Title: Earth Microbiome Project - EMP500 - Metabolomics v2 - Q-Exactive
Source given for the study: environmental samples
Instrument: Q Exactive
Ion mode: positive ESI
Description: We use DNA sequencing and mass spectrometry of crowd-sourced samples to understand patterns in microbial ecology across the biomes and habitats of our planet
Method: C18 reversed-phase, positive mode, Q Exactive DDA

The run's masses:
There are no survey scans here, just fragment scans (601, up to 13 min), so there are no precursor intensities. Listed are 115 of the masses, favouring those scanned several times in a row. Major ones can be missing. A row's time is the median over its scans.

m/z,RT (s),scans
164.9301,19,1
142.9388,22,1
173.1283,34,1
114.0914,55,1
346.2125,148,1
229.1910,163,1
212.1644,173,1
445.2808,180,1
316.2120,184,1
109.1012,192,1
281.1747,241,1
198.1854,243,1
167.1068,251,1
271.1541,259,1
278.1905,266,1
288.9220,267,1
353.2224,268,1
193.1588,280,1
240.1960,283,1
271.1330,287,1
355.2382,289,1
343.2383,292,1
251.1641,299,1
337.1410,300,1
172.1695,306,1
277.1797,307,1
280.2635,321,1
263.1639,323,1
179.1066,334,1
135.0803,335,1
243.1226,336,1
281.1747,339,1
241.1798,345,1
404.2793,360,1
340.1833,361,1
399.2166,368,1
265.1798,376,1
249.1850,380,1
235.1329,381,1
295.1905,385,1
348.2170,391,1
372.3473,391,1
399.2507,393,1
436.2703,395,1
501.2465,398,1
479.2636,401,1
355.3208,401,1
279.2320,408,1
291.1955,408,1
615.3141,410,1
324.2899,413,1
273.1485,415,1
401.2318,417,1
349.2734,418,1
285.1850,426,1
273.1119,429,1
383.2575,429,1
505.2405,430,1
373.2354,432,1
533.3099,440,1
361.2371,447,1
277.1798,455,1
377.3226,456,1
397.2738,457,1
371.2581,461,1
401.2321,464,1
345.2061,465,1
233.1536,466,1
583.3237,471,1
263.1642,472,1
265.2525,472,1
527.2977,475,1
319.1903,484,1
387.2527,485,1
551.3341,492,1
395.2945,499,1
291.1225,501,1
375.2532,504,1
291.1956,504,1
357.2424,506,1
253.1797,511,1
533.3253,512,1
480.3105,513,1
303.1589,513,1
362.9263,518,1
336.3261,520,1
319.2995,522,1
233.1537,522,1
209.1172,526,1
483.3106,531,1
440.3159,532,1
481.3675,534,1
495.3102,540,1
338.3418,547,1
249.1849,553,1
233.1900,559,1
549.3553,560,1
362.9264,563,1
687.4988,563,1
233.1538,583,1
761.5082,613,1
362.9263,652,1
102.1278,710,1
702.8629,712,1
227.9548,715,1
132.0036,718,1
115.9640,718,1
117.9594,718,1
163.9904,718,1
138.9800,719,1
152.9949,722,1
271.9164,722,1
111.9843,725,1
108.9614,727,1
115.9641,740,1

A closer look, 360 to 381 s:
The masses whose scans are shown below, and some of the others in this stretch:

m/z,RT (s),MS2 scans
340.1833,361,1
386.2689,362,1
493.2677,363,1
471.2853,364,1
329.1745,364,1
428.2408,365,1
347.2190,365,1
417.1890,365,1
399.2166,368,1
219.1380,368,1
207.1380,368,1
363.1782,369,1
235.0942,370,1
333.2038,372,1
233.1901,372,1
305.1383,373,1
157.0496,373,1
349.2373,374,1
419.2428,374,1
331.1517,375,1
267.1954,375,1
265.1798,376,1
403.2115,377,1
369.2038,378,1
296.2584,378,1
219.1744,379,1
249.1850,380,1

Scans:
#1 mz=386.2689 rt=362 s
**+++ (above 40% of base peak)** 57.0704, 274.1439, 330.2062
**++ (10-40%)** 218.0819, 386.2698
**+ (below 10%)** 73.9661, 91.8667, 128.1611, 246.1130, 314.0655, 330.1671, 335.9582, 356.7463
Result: C24H36NO3+; most likely C24H35NO3 as [M+H]+. No structure assigned. Confidence 0.95.
Annotated peaks:
  57.0704 C4H9+
  218.0819 C12H12NO3+
  246.1130 C14H16NO3+
  274.1439 C16H20NO3+
  330.2062 C20H28NO3+ loss of C4H8
  386.2698 precursor

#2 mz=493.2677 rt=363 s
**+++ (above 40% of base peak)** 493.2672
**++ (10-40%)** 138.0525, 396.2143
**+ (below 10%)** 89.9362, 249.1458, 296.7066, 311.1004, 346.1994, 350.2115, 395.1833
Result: C27H38N2NaO5+; most likely C27H38N2O5 as [M+Na]+. No structure assigned. This ion alone may not settle the call. Confidence 0.89.
Annotated peaks:
  138.0525 C5H9NNaO2+
  249.1458 C13H22NaO3+
  311.1004 C15H16N2NaO4+
  346.1994 C18H29NNaO4+
  350.2115 C23H28NO2+
  395.1833 C22H28NaO5+ loss of C5H10N2
  396.2143 C22H31NNaO4+ loss of C5H7NO
  493.2672 precursor

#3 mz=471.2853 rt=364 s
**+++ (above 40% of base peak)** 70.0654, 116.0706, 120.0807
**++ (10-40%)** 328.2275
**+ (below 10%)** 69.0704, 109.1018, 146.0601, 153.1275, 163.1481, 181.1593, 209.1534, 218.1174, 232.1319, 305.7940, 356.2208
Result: Elutes with scan 2, and together they fit one molecule, C27H38N2O5, as [M+Na]+ there and [M+H]+ here. That would make the ion C27H39N2O5+.
Annotated peaks:
  70.0654 C4H8N+
  116.0706 C5H10NO2+
  120.0807 C8H10N+
  146.0601 C9H8NO+
  163.1481 C12H19+
  181.1593 C12H21O+
  209.1534 C13H21O2+
  218.1174 C13H16NO2+
  328.2275 C21H30NO2+
  356.2208 C22H30NO3+

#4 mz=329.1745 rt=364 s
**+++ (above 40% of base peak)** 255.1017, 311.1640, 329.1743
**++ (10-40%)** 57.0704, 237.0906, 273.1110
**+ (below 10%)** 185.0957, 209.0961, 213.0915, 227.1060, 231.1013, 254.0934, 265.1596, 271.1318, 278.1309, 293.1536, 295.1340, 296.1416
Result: Composition C20H25O4+; not identified further. Confidence 1.00.
Annotated peaks:
  57.0704 C4H9+
  213.0915 C14H13O2+
  227.1060 C15H15O2+
  231.1013 C14H15O3+ loss of C6H10O
  255.1017 C16H15O3+ loss of C4H10O
  293.1536 C20H21O2+ loss of 2 H2O
  295.1340 C19H19O3+
  311.1640 C20H23O3+ loss of H2O
  329.1743 precursor

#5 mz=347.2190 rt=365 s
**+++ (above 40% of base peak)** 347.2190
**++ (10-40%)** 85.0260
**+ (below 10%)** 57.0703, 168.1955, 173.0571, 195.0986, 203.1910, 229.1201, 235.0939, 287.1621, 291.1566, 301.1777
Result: Best ion formula, uncertain: C19H32NaO4+. This ion alone may not settle the call. Confidence 0.55.
Annotated peaks:
  57.0703 C4H9+
  85.0260 C2H6NaO2+
  173.0571 C9H10NaO2+
  195.0986 C9H16NaO3+
  229.1201 C13H18NaO2+
  235.0939 C11H16NaO4+
  287.1621 C16H24NaO3+ loss of C3H8O
  291.1566 C15H24NaO4+ loss of C4H8
  301.1777 C17H26NaO3+ loss of C2H6O
  347.2190 precursor

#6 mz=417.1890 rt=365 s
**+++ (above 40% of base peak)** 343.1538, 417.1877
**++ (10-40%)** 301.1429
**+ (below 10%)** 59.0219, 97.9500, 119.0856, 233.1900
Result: Small ions: 119.0856 C9H11+. Candidate ion formulas, none certain: C21H30NaO7+, score 0.15.

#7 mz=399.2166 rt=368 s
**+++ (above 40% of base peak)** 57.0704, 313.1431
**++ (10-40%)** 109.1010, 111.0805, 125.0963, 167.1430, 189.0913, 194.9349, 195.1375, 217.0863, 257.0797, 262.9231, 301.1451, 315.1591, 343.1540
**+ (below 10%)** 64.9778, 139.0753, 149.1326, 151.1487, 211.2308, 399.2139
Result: Composition C24H31O5+; not identified further. Confidence 0.96.
Annotated peaks:
  57.0704 C4H9+
  109.1010 C8H13+
  111.0805 C7H11O+
  125.0963 C8H13O+
  139.0753 C8H11O2+
  149.1326 C11H17+
  151.1487 C11H19+
  167.1430 C11H19O+
  189.0913 C12H13O2+
  195.1375 C12H19O2+
  217.0863 C13H13O3+
  313.1431 C19H21O4+ loss of C5H10O
  315.1591 C19H23O4+ loss of C5H8O
  343.1540 C20H23O5+ loss of C4H8
  399.2139 precursor

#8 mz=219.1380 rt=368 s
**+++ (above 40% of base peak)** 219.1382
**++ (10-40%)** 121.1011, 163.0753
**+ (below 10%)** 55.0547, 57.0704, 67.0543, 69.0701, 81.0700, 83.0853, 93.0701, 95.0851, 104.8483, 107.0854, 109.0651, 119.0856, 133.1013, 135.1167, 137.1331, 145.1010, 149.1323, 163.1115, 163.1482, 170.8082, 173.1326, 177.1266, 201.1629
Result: Composition C14H19O2+; not identified further. Confidence 0.99.
Annotated peaks:
  55.0547 C4H7+
  57.0704 C4H9+
  67.0543 C5H7+
  69.0701 C5H9+
  81.0700 C6H9+
  83.0853 C6H11+
  93.0701 C7H9+
  95.0851 C7H11+
  107.0854 C8H11+
  109.0651 C7H9O+
  119.0856 C9H11+
  121.1011 C9H13+ loss of C5H6O2
  133.1013 C10H13+ loss of C4H6O2
  135.1167 C10H15+ loss of C4H4O2
  137.1331 C10H17+ loss of C4H2O2
  145.1010 C11H13+ loss of C3H6O2
  149.1323 C11H17+ loss of C3H2O2
  163.0753 C10H11O2+ loss of C4H8
  163.1115 C11H15O+ loss of C3H4O
  163.1482 C12H19+ loss of C2O2
  173.1326 C13H17+ loss of CH2O2
  177.1266 C12H17O+ loss of C2H2O
  219.1382 precursor

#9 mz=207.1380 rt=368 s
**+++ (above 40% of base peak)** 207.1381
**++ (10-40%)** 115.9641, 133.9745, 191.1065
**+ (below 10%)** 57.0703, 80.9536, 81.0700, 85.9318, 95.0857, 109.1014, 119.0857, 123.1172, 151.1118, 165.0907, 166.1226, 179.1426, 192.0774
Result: Best ion formula, uncertain: C13H19O2+. Confidence 0.74.
Annotated peaks:
  57.0703 C4H9+
  81.0700 C6H9+
  95.0857 C7H11+
  109.1014 C8H13+ loss of C5H6O2
  119.0857 C9H11+ loss of C4H8O2
  123.1172 C9H15+ loss of C4H4O2
  151.1118 C10H15O+ loss of C3H4O
  165.0907 C10H13O2+ loss of C3H6
  179.1426 C12H19O+ loss of CO
  191.1065 C12H15O2+ loss of CH4
  207.1381 precursor

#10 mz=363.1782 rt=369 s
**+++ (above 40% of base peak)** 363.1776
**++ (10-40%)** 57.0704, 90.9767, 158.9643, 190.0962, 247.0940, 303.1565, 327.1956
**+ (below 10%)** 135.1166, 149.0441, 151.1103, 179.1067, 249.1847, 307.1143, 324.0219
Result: Neutral losses: C2H4O2 to 303.1565. Small ions: 135.1166 C10H15+, 57.0704 C4H9+.

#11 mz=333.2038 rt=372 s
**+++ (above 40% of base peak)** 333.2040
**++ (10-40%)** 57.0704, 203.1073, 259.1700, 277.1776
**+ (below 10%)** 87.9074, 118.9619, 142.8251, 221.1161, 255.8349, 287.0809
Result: Composition C18H30NaO4+; not identified further. This ion alone may not settle the call. Confidence 0.94.
Annotated peaks:
  57.0704 C4H9+
  259.1700 C17H23O2+
  277.1776 C15H26NaO3+ loss of C3H4O
  333.2040 precursor

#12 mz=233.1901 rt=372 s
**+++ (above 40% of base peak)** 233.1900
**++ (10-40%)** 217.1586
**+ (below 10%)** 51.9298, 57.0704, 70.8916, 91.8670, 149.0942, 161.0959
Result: C16H25O+; most likely C16H24O as [M+H]+. No structure assigned. Confidence 0.90.
Structure candidates for C16H24O [M+H]+, most likely first:
  1-(3,5-ditert-butylphenyl)ethanone, CC(=O)c1cc(C(C)(C)C)cc(C(C)(C)C)c1, p=0.08
  2,6-ditert-butyl-4-ethenylphenol, C=Cc1cc(C(C)(C)C)c(O)c(C(C)(C)C)c1, p=0.08
  none of these, p=0.84
Annotated peaks:
  57.0704 C4H9+
  161.0959 C11H13O+ loss of C5H12
  217.1586 C15H21O+ loss of CH4
  233.1900 precursor

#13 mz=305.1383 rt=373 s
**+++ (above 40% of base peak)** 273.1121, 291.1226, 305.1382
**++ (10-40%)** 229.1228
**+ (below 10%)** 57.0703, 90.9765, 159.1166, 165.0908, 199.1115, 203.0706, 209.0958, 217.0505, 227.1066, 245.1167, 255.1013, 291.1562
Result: C17H21O5+; most likely C17H20O5 as [M+H]+. No structure assigned. Confidence 0.95.
Structure candidates for C17H20O5 [M+H]+, most likely first:
  COC1OC(=O)C=C2C1C=C1OC(=O)C3(C)CCCC2(C)C13, p=0.16
  none of these, p=0.84
Annotated peaks:
  57.0703 C4H9+
  199.1115 C14H15O+
  229.1228 C15H17O2+ loss of C2H4O3
  245.1167 C15H17O3+ loss of C2H4O2
  255.1013 C16H15O3+
  273.1121 C16H17O4+ loss of CH4O
  291.1226 C16H19O5+ loss of CH2
  305.1382 precursor

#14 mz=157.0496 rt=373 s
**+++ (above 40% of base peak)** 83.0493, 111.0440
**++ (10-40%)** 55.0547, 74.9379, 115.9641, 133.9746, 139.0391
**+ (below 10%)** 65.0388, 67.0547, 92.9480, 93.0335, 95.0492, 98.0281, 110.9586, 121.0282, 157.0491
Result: Composition C7H9O4+; not identified further. Confidence 1.00.
Annotated peaks:
  55.0547 C4H7+
  67.0547 C5H7+ loss of C2H2O4
  83.0493 C5H7O+ loss of C2H2O3
  93.0335 C6H5O+ loss of CH2O2 + H2O
  95.0492 C6H7O+ loss of CH2O3
  111.0440 C6H7O2+ loss of CH2O2
  139.0391 C7H7O3+ loss of H2O
  157.0491 precursor

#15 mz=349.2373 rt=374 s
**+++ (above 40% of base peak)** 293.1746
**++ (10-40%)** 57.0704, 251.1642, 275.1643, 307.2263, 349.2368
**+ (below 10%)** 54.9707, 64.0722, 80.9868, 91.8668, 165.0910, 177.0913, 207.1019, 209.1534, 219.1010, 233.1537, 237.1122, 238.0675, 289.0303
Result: C21H33O4+; most likely C21H32O4 as [M+H]+. No structure assigned. Confidence 0.92.
Annotated peaks:
  57.0704 C4H9+
  165.0910 C10H13O2+
  177.0913 C11H13O2+
  207.1019 C12H15O3+
  209.1534 C13H21O2+
  219.1010 C13H15O3+
  233.1537 C15H21O2+
  237.1122 C13H17O4+
  251.1642 C15H23O3+ loss of C6H10O
  275.1643 C17H23O3+ loss of C4H10O
  293.1746 C17H25O4+ loss of C4H8
  307.2263 C19H31O3+ loss of C2H2O
  349.2368 precursor

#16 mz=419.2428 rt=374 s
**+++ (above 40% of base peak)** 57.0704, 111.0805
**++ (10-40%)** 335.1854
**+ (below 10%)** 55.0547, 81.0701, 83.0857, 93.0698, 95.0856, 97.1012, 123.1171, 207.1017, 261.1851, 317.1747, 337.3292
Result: Best ion formula, uncertain: C24H35O6+. Confidence 0.69.
Annotated peaks:
  57.0704 C4H9+
  93.0698 C7H9+
  111.0805 C7H11O+
  317.1747 C19H25O4+
  335.1854 C19H27O5+ loss of C5H8O

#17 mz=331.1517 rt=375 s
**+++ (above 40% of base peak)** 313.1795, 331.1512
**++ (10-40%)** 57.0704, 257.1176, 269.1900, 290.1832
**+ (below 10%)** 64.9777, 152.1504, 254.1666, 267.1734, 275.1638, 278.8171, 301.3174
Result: Best ion formula, uncertain: C17H24NaO5+. This scan alone may not settle the call.

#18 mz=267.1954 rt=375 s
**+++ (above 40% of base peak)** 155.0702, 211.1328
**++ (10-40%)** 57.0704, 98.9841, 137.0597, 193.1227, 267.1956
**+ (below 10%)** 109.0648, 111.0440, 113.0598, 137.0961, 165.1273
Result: C16H27O3+; most likely C16H26O3 as [M+H]+. No structure assigned. Confidence 0.87.
Annotated peaks:
  57.0704 C4H9+
  111.0440 C6H7O2+
  137.0597 C8H9O2+
  137.0961 C9H13O+
  155.0702 C8H11O3+
  165.1273 C11H17O+
  193.1227 C12H17O2+ loss of C4H10O
  211.1328 C12H19O3+ loss of C4H8
  267.1956 precursor

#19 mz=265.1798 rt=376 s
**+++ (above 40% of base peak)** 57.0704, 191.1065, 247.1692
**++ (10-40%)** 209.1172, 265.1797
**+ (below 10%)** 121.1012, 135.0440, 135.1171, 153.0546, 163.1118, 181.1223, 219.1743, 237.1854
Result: Composition C16H25O3+; not identified further. Confidence 0.99.
Annotated peaks:
  57.0704 C4H9+
  153.0546 C8H9O3+
  181.1223 C11H17O2+ loss of C5H8O
  191.1065 C12H15O2+ loss of C4H10O
  209.1172 C12H17O3+ loss of C4H8
  219.1743 C15H23O+ loss of CH2O2
  247.1692 C16H23O2+ loss of H2O
  265.1797 precursor

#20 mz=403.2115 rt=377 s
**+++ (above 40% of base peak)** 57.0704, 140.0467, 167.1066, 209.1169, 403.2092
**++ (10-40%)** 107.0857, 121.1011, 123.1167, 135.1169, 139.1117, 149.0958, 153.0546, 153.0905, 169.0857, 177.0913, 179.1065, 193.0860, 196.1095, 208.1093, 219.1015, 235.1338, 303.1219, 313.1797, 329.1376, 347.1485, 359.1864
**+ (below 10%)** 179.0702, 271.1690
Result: Composition C23H31O6+; not identified further. Confidence 0.95.
Annotated peaks:
  57.0704 C4H9+
  107.0857 C8H11+
  121.1011 C9H13+
  123.1167 C9H15+
  135.1169 C10H15+
  139.1117 C9H15O+
  140.0467 C7H8O3+•
  149.0958 C10H13O+
  153.0546 C8H9O3+
  153.0905 C9H13O2+
  167.1066 C10H15O2+
  169.0857 C9H13O3+
  177.0913 C11H13O2+
  179.0702 C10H11O3+
  179.1065 C11H15O2+
  193.0860 C11H13O3+
  196.1095 C11H16O3+•
  208.1093 C12H16O3+•
  209.1169 C12H17O3+
  219.1015 C13H15O3+
  235.1338 C14H19O3+
  271.1690 C18H23O2+
  303.1219 C17H19O5+
  313.1797 C20H25O3+ loss of C3H6O3
  329.1376 C19H21O5+ loss of C4H10O
  347.1485 C19H23O6+ loss of C4H8
  359.1864 C21H27O5+ loss of C2H4O
  403.2092 precursor

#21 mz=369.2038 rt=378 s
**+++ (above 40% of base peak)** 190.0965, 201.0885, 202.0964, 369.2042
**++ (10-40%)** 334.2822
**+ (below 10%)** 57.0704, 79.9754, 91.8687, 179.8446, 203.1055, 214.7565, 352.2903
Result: Best ion formula, uncertain: C21H30NaO4+. This ion alone may not settle the call. Confidence 0.70.
Annotated peaks:
  201.0885 C11H14NaO2+
  202.0964 C11H15NaO2+•
  369.2042 precursor

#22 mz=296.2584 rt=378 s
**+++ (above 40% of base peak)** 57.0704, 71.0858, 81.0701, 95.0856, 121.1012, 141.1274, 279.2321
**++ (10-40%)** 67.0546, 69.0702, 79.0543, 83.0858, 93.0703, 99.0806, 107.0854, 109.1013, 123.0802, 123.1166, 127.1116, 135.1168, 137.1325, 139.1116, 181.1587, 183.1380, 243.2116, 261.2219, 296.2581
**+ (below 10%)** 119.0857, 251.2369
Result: Composition C18H34NO2+; not identified further. Confidence 1.00.
Annotated peaks:
  57.0704 C4H9+
  67.0546 C5H7+
  69.0702 C5H9+
  71.0858 C5H11+
  79.0543 C6H7+
  81.0701 C6H9+
  83.0858 C6H11+
  93.0703 C7H9+
  95.0856 C7H11+
  99.0806 C6H11O+
  107.0854 C8H11+
  109.1013 C8H13+
  119.0857 C9H11+
  121.1012 C9H13+
  123.0802 C8H11O+
  123.1166 C9H15+
  127.1116 C8H15O+
  135.1168 C10H15+
  137.1325 C10H17+
  139.1116 C9H15O+
  141.1274 C9H17O+
  181.1587 C12H21O+
  183.1380 C11H19O2+
  243.2116 C18H27+ loss of 2 H2O + NH3
  251.2369 C17H31O+ loss of CH3NO
  261.2219 C18H29O+ loss of H2O + NH3
  279.2321 C18H31O2+ loss of NH3
  296.2581 precursor

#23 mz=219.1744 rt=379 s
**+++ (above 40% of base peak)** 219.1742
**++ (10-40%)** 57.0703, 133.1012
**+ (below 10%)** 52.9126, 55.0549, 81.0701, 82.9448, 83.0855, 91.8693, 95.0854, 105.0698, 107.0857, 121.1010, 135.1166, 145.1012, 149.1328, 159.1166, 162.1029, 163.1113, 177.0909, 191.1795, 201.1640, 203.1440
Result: Tentatively 3,5-Di-tert-butyl-4-hydroxybenzyl alcohol, CC(C)(C)c1cc(CO)cc(C(C)(C)C)c1O (C15H24O2, [M+H-H2O]+). Confidence 0.57.
Structure candidates for C15H24O2 [M+H-H2O]+, most likely first:
  3,5-Di-tert-butyl-4-hydroxybenzyl alcohol, CC(C)(C)c1cc(CO)cc(C(C)(C)C)c1O, p=0.57
  none of these, p=0.43
Annotated peaks:
  55.0549 C4H7+
  57.0703 C4H9+
  81.0701 C6H9+
  83.0855 C6H11+
  95.0854 C7H11+
  105.0698 C8H9+
  107.0857 C8H11+
  121.1010 C9H13+ loss of C6H10O
  133.1012 C10H13+ loss of C5H10O
  135.1166 C10H15+ loss of C5H8O
  145.1012 C11H13+ loss of C4H10O
  149.1328 C11H17+ loss of C4H6O
  159.1166 C12H15+ loss of C3H8O
  163.1113 C11H15O+ loss of C4H8
  191.1795 C14H23+ loss of CO
  201.1640 C15H21+ loss of H2O
  203.1440 C14H19O+ loss of CH4
  219.1742 precursor

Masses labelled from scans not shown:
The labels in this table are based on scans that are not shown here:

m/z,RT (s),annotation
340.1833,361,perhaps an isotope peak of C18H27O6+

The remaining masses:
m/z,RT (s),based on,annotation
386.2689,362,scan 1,probably C24H35NO3 [M+H]+
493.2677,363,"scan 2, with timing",probably [M+Na]+ of the molecule that gives 471.2853 (C27H38N2O5)
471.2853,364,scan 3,probably C27H38N2O5 [M+H]+
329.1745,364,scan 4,C20H25O4+
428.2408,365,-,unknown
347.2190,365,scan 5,tentatively C19H32NaO4+
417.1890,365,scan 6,unknown
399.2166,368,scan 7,C24H31O5+
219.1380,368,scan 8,C14H19O2+
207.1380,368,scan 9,tentatively C13H19O2+
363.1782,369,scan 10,unknown
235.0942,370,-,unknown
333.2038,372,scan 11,probably C18H30NaO4+
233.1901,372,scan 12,probably C16H24O [M+H]+
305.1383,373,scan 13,probably C17H20O5 [M+H]+
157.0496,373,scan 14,C7H9O4+
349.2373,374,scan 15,probably C21H32O4 [M+H]+
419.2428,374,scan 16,tentatively C24H35O6+
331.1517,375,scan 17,tentatively C17H24NaO5+
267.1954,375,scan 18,probably C16H26O3 [M+H]+
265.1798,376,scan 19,C16H25O3+
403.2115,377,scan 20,C23H31O6+
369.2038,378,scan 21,tentatively C21H30NaO4+
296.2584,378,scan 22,C18H34NO2+
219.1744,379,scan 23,"tentatively 3,5-Di-tert-butyl-4-hydroxybenzyl alcohol, C15H24O2 [M+H-H2O]+, usually a lab contaminant"
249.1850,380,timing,probably [M+H-H2O]+ of the molecule that gives 267.1954 (C16H26O3)

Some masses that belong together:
- At 364 s, 2 masses probably come from one molecule, C27H38N2O5: 471.2853 [M+H]+ and 493.2677 [M+Na]+.
- At 375 s, 2 masses probably come from one molecule, C16H26O3: 267.1954 [M+H]+ and 249.1850 [M+H-H2O]+.